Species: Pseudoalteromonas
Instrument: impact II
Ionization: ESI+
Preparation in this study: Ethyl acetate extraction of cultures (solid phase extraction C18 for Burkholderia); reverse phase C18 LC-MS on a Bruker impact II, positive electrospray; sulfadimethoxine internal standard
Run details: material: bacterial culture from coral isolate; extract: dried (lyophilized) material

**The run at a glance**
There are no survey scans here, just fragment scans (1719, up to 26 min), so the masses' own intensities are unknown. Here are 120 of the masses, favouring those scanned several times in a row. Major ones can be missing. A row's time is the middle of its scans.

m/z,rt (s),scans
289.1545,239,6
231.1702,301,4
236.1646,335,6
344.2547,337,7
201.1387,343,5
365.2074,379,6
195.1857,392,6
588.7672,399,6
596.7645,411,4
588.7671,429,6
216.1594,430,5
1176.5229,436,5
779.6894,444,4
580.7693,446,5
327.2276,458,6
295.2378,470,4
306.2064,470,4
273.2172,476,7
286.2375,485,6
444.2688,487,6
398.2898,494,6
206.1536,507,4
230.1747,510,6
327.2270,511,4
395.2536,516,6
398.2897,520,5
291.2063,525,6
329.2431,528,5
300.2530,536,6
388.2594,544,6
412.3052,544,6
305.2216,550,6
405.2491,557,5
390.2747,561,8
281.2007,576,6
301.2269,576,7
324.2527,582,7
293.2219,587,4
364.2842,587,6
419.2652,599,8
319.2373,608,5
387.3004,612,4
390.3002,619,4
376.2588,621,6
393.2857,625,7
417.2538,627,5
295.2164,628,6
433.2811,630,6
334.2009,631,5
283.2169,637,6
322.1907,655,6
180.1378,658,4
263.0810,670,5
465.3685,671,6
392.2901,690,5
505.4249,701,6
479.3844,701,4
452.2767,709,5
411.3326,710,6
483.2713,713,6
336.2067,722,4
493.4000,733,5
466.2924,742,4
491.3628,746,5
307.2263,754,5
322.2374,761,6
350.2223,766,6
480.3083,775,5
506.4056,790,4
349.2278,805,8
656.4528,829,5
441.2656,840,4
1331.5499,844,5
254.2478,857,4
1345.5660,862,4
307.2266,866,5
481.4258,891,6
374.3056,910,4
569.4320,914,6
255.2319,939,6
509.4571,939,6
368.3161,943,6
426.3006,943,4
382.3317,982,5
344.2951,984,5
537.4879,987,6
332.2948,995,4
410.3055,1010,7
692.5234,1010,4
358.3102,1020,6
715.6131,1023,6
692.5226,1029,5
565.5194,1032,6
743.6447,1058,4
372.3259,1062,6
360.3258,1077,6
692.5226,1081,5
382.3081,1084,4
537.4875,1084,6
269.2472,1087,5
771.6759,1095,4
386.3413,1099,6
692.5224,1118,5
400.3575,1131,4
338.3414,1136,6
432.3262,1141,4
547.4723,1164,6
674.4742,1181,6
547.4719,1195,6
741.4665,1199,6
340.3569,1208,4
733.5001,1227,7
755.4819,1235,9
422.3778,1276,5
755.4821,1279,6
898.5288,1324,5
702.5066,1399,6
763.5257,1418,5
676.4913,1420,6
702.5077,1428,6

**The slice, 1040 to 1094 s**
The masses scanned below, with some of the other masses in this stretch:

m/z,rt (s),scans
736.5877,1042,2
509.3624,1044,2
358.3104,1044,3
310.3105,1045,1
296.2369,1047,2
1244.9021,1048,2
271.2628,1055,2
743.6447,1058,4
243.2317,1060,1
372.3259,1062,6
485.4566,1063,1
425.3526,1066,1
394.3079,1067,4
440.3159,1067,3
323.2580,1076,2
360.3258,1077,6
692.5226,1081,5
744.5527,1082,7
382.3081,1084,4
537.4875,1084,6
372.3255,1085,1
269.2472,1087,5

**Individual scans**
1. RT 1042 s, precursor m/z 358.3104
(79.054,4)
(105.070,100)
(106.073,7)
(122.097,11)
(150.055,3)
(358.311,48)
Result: Likely formula C24H39NO ([M+H]+, ion C24H40NO+). Estimated probability 0.96.
Assigned peaks: m/z 358.311 C24H40NO+ precursor | m/z 122.097 C8H12N+ | m/z 105.070 C8H9+ | m/z 79.054 C6H7+

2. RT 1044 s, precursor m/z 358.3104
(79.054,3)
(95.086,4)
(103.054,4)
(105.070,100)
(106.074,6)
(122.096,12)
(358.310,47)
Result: Likely formula C24H39NO ([M+H]+, ion C24H40NO+). Estimated probability 0.95.
Assigned peaks: m/z 358.310 C24H40NO+ precursor | m/z 122.096 C8H12N+ | m/z 105.070 C8H9+

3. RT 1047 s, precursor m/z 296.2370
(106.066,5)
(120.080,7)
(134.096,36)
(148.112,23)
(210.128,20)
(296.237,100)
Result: Ion formula C21H30N+; adduct and structure open. Estimated probability 1.00.
Assigned peaks: m/z 296.237 C21H30N+ precursor | m/z 210.128 C15H16N+ (C6H14 lost) | m/z 148.112 C10H14N+ | m/z 134.096 C9H12N+ | m/z 120.080 C8H10N+ | m/z 106.066 C7H8N+

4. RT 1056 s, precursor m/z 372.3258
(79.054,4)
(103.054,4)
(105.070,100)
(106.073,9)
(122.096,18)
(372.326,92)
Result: Ion formula C25H42NO+; adduct and structure open. Estimated probability 1.00. Likely class: Benzene and substituted derivatives. Possibly formed in the source.
Assigned peaks: m/z 372.326 C25H42NO+ precursor | m/z 122.096 C8H12N+ | m/z 105.070 C8H9+ | m/z 79.054 C6H7+

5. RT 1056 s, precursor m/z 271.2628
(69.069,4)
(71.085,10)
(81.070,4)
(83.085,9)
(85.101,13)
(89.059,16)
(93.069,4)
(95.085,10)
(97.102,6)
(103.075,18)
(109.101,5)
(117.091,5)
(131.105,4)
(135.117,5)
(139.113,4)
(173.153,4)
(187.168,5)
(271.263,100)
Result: Likely formula C17H34O2 ([M+H]+, ion C17H35O2+). Estimated probability 0.95. Likely class: Fatty Acyls.
Assigned peaks: m/z 271.263 C17H35O2+ precursor | m/z 173.153 C10H21O2+ (C7H14 lost) | m/z 135.117 C10H15+ | m/z 117.091 C6H13O2+ | m/z 109.101 C8H13+ | m/z 103.075 C5H11O2+ | m/z 97.102 C7H13+ | m/z 95.085 C7H11+ | m/z 93.069 C7H9+ | m/z 85.101 C6H13+ | m/z 83.085 C6H11+ | m/z 81.070 C6H9+ | m/z 71.085 C5H11+ | m/z 69.069 C5H9+
Candidates for C17H34O2 [M+H]+, with the chance of each: FA 17:0, CCCCCCCCCCCCCCCCC(=O)O, p=0.21 | Ethyl pentadecanoate, CCCCCCCCCCCCCCC(=O)OCC, p=0.08 | something else, p=0.71

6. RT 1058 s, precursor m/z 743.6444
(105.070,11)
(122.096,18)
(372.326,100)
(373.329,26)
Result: Ion formula C50H83N2O2+; adduct and structure open. Estimated probability 0.98.
Assigned peaks: m/z 372.326 C25H42NO+ | m/z 122.096 C8H12N+ | m/z 105.070 C8H9+

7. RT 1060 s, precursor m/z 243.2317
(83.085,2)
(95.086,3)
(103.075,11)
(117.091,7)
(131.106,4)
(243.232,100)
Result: Ion formula C15H31O2+; adduct and structure open. Estimated probability 1.00. Likely class: Fatty Acyls. Possibly formed in the source.
Assigned peaks: m/z 243.232 C15H31O2+ precursor | m/z 131.106 C7H15O2+ | m/z 117.091 C6H13O2+ | m/z 103.075 C5H11O2+ | m/z 95.086 C7H11+ | m/z 83.085 C6H11+

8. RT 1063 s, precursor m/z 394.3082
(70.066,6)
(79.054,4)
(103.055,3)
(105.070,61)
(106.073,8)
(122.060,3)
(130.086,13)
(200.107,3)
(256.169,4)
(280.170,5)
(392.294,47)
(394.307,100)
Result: Tentative composition C25H41NNaO+. This ion alone may not settle the call.

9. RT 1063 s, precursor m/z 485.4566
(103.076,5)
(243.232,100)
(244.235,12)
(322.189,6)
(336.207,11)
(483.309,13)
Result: Tentative composition C30H61O4+. Estimated probability 0.83.
Assigned peaks: m/z 243.232 C15H31O2+ | m/z 103.076 C5H11O2+

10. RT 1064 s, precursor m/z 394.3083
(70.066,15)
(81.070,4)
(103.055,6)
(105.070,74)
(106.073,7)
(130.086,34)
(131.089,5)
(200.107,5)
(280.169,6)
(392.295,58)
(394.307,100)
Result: Ion formula C25H41NNaO+; adduct and structure open. This ion alone may not settle the call.

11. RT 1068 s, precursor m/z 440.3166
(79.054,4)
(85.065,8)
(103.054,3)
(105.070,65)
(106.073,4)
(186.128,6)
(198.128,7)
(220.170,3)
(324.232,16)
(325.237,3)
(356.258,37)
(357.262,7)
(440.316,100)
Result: Ion formula C28H42NO3+; adduct and structure open. Estimated probability 0.99.
Assigned peaks: m/z 440.316 C28H42NO3+ precursor | m/z 356.258 C23H34NO2+ (C5H8O lost) | m/z 324.232 C22H30NO+ | m/z 220.170 C14H22NO+ | m/z 198.128 C14H16N+ | m/z 186.128 C13H16N+ | m/z 105.070 C8H9+ | m/z 103.054 C8H7+ | m/z 85.065 C5H9O+ | m/z 79.054 C6H7+

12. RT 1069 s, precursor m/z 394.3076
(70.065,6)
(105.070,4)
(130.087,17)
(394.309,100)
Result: Ion formula C25H41NNaO+; adduct and structure open. This ion alone may not settle the call.

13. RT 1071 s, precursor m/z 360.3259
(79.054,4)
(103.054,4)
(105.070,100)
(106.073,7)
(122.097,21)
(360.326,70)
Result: Likely C16 0 N-Acyl 2-phenylethylamine, CCCCCCCCCCCCCCCC(=O)NCCc1ccccc1 or a close isomer (C24H41NO, [M+H]+). Estimated probability 0.80. Likely class: Fatty Acyls.
Assigned peaks: m/z 360.326 C24H42NO+ precursor | m/z 122.097 C8H12N+ | m/z 105.070 C8H9+ | m/z 79.054 C6H7+

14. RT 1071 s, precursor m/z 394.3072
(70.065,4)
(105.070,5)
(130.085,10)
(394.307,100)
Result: Ion formula C25H41NNaO+; adduct and structure open. This ion alone may not settle the call.

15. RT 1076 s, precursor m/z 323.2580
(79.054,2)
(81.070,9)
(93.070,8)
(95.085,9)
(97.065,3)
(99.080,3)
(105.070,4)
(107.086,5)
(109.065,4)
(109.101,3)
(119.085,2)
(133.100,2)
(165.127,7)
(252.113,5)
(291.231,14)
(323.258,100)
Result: Likely formula C20H34O3 ([M+H]+, ion C20H35O3+). Estimated probability 0.76.
Assigned peaks: m/z 323.258 C20H35O3+ precursor | m/z 291.231 C19H31O2+ (CH4O lost) | m/z 165.127 C11H17O+ | m/z 133.100 C10H13+ | m/z 119.085 C9H11+ | m/z 109.101 C8H13+ | m/z 109.065 C7H9O+ | m/z 107.086 C8H11+ | m/z 105.070 C8H9+ | m/z 99.080 C6H11O+ | m/z 97.065 C6H9O+ | m/z 95.085 C7H11+ | m/z 93.070 C7H9+ | m/z 81.070 C6H9+ | m/z 79.054 C6H7+

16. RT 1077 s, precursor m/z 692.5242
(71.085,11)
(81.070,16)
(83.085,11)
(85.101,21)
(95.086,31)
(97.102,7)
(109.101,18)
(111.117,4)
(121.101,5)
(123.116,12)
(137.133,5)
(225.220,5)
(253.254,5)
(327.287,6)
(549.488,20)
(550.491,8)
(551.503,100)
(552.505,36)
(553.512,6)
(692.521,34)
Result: Fragments are those of a phosphatidylethanolamine. Mass fits PE 32:0, C37H74NO8P, as [M+H]+.
Assigned peaks: m/z 692.521 C37H75NO8P+ precursor | m/z 551.503 C35H67O4+ | m/z 549.488 C35H65O4+ | m/z 253.254 C17H33O+ | m/z 225.220 C15H29O+ | m/z 137.133 C10H17+ | m/z 123.116 C9H15+ | m/z 121.101 C9H13+ | m/z 111.117 C8H15+ | m/z 109.101 C8H13+ | m/z 97.102 C7H13+ | m/z 95.086 C7H11+ | m/z 85.101 C6H13+ | m/z 83.085 C6H11+ | m/z 81.070 C6H9+ | m/z 71.085 C5H11+

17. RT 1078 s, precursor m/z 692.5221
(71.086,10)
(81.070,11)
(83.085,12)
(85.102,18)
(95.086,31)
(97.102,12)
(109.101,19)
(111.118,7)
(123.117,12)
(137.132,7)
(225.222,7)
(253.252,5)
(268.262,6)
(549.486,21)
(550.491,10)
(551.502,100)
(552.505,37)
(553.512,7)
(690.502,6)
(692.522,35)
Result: Level 3: PE 32:0 | C37H74NO8P | [M+H]+.
Assigned peaks: m/z 692.522 C37H75NO8P+ precursor | m/z 551.502 C35H67O4+ | m/z 549.486 C35H65O4+ | m/z 268.262 C17H34NO+ | m/z 253.252 C17H33O+ | m/z 225.222 C15H29O+ | m/z 137.132 C10H17+ | m/z 123.117 C9H15+ | m/z 111.118 C8H15+ | m/z 109.101 C8H13+ | m/z 97.102 C7H13+ | m/z 95.086 C7H11+ | m/z 85.102 C6H13+ | m/z 83.085 C6H11+ | m/z 81.070 C6H9+ | m/z 71.086 C5H11+

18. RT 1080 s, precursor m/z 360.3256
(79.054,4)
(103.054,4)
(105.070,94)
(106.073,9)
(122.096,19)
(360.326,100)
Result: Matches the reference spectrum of C16 0 N-Acyl 2-phenylethylamine. Formula C24H41NO, ion [M+H]+, structure CCCCCCCCCCCCCCCC(=O)NCCc1ccccc1. The spectrum does not place double bonds or branches. (Fatty Acyls).
Assigned peaks: m/z 360.326 C24H42NO+ precursor | m/z 122.096 C8H12N+ | m/z 105.070 C8H9+ | m/z 103.054 C8H7+

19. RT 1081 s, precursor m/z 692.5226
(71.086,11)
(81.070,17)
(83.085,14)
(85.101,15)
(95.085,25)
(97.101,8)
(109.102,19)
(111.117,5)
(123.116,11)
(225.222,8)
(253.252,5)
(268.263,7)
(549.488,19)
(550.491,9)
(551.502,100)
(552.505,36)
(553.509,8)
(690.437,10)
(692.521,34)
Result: [M+H]+ of PE 32:0, C37H74NO8P (rule-based lipid annotation). Sum composition; the individual chains are not resolved.
Assigned peaks: m/z 692.521 C37H75NO8P+ precursor | m/z 551.502 C35H67O4+ | m/z 549.488 C35H65O4+ | m/z 268.263 C17H34NO+ | m/z 253.252 C17H33O+ | m/z 225.222 C15H29O+ | m/z 123.116 C9H15+ | m/z 111.117 C8H15+ | m/z 109.102 C8H13+ | m/z 97.101 C7H13+ | m/z 95.085 C7H11+ | m/z 85.101 C6H13+ | m/z 83.085 C6H11+ | m/z 81.070 C6H9+ | m/z 71.086 C5H11+

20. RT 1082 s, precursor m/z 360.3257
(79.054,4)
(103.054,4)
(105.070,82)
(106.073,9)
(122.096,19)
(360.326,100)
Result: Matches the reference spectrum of C16 0 N-Acyl 2-phenylethylamine. Formula C24H41NO, ion [M+H]+, structure C(Cc1ccccc1)NC(=O)CCCCCCCCCCCCCCC. Chain isomers are possible. Belongs to Lipids and lipid-like molecules > Fatty Acyls.
Assigned peaks: m/z 360.326 C24H42NO+ precursor | m/z 122.096 C8H12N+ | m/z 105.070 C8H9+ | m/z 103.054 C8H7+

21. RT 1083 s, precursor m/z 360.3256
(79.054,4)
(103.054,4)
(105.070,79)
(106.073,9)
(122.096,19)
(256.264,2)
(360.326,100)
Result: [M+H]+, C24H41NO, CCCCCCCCCCCCCCCC(=O)NCCc1ccccc1, C16 0 N-Acyl 2-phenylethylamine [level 2] Chain isomers are possible. Compound class: Lipids and lipid-like molecules > Fatty Acyls.
Assigned peaks: m/z 360.326 C24H42NO+ precursor | m/z 256.264 C16H34NO+ | m/z 122.096 C8H12N+ | m/z 105.070 C8H9+ | m/z 103.054 C8H7+

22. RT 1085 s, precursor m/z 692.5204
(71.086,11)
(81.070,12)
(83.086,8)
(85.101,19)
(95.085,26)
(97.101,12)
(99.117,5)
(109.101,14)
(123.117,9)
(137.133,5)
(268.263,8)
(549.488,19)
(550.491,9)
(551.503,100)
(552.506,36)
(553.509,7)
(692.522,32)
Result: Level 3: PE 32:0 | C37H74NO8P | [M+H]+.
Assigned peaks: m/z 692.522 C37H75NO8P+ precursor | m/z 551.503 C35H67O4+ | m/z 549.488 C35H65O4+ | m/z 268.263 C17H34NO+ | m/z 137.133 C10H17+ | m/z 123.117 C9H15+ | m/z 109.101 C8H13+ | m/z 99.117 C7H15+ | m/z 97.101 C7H13+ | m/z 95.085 C7H11+ | m/z 85.101 C6H13+ | m/z 83.086 C6H11+ | m/z 81.070 C6H9+ | m/z 71.086 C5H11+

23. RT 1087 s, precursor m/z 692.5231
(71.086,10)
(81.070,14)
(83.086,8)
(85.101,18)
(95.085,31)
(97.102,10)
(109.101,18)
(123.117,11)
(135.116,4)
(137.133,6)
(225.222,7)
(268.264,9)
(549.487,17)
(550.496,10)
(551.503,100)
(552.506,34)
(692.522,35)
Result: PE 32:0, C37H74NO8P, [M+H]+; phosphatidylethanolamine by its class-specific fragments.
Assigned peaks: m/z 692.522 C37H75NO8P+ precursor | m/z 551.503 C35H67O4+ | m/z 550.496 C31H69NO4P+ | m/z 549.487 C35H65O4+ | m/z 268.264 C17H34NO+ | m/z 225.222 C15H29O+ | m/z 137.133 C10H17+ | m/z 123.117 C9H15+ | m/z 109.101 C8H13+ | m/z 97.102 C7H13+ | m/z 95.085 C7H11+ | m/z 85.101 C6H13+ | m/z 83.086 C6H11+ | m/z 81.070 C6H9+ | m/z 71.086 C5H11+

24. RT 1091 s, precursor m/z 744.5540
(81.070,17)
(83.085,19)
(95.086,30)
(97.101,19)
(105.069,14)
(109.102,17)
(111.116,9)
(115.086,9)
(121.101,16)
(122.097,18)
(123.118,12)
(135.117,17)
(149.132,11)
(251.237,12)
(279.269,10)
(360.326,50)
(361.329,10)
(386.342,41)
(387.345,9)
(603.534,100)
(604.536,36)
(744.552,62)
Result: [M+H]+ of PE 36:2, C41H78NO8P (rule-based lipid annotation).
Assigned peaks: m/z 744.552 C41H79NO8P+ precursor | m/z 603.534 C39H71O4+ | m/z 386.342 C26H44NO+ | m/z 360.326 C24H42NO+ | m/z 279.269 C19H35O+ | m/z 251.237 C17H31O+ | m/z 149.132 C11H17+ | m/z 135.117 C10H15+ | m/z 123.118 C9H15+ | m/z 122.097 C8H12N+ | m/z 121.101 C9H13+ | m/z 111.116 C8H15+ | m/z 109.102 C8H13+ | m/z 105.069 C8H9+ | m/z 97.101 C7H13+ | m/z 95.086 C7H11+ | m/z 83.085 C6H11+ | m/z 81.070 C6H9+

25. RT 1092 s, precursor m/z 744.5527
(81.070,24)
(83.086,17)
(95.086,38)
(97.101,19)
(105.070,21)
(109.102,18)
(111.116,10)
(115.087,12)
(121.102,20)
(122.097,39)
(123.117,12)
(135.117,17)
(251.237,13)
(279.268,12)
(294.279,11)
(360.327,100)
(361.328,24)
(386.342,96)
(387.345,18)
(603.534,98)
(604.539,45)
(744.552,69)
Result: PE 36:2, C41H78NO8P, [M+H]+; phosphatidylethanolamine by its class-specific fragments.
Assigned peaks: m/z 744.552 C41H79NO8P+ precursor | m/z 603.534 C39H71O4+ | m/z 386.342 C26H44NO+ | m/z 360.327 C24H42NO+ | m/z 294.279 C19H36NO+ | m/z 279.268 C19H35O+ | m/z 251.237 C17H31O+ | m/z 135.117 C10H15+ | m/z 123.117 C9H15+ | m/z 122.097 C8H12N+ | m/z 121.102 C9H13+ | m/z 111.116 C8H15+ | m/z 109.102 C8H13+ | m/z 105.070 C8H9+ | m/z 97.101 C7H13+ | m/z 95.086 C7H11+ | m/z 83.086 C6H11+ | m/z 81.070 C6H9+

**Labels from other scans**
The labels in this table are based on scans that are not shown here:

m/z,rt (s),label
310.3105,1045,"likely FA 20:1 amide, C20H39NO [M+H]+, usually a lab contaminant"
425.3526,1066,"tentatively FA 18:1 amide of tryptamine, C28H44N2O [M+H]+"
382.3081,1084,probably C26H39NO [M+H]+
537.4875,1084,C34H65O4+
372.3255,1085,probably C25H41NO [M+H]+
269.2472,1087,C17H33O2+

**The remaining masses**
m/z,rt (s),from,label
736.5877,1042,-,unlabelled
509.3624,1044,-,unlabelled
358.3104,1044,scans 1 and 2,probably C24H39NO [M+H]+
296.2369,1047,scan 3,C21H30N+
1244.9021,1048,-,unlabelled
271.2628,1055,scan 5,probably C17H34O2 [M+H]+
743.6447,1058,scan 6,C50H83N2O2+
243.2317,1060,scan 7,C15H31O2+
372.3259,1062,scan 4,C25H42NO+
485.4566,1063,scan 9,tentatively C30H61O4+
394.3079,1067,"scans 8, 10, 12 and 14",tentatively C25H41NNaO+
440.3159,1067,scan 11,C28H42NO3+
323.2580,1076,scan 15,probably C20H34O3 [M+H]+
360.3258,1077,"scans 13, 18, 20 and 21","likely C16 0 N-Acyl 2-phenylethylamine or an isomer, C24H41NO [M+H]+"
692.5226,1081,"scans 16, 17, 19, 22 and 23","PE 32:0, C37H74NO8P [M+H]+"
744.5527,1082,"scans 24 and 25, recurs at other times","PE 36:2, C41H78NO8P [M+H]+ (perhaps background, or a peak's tail)"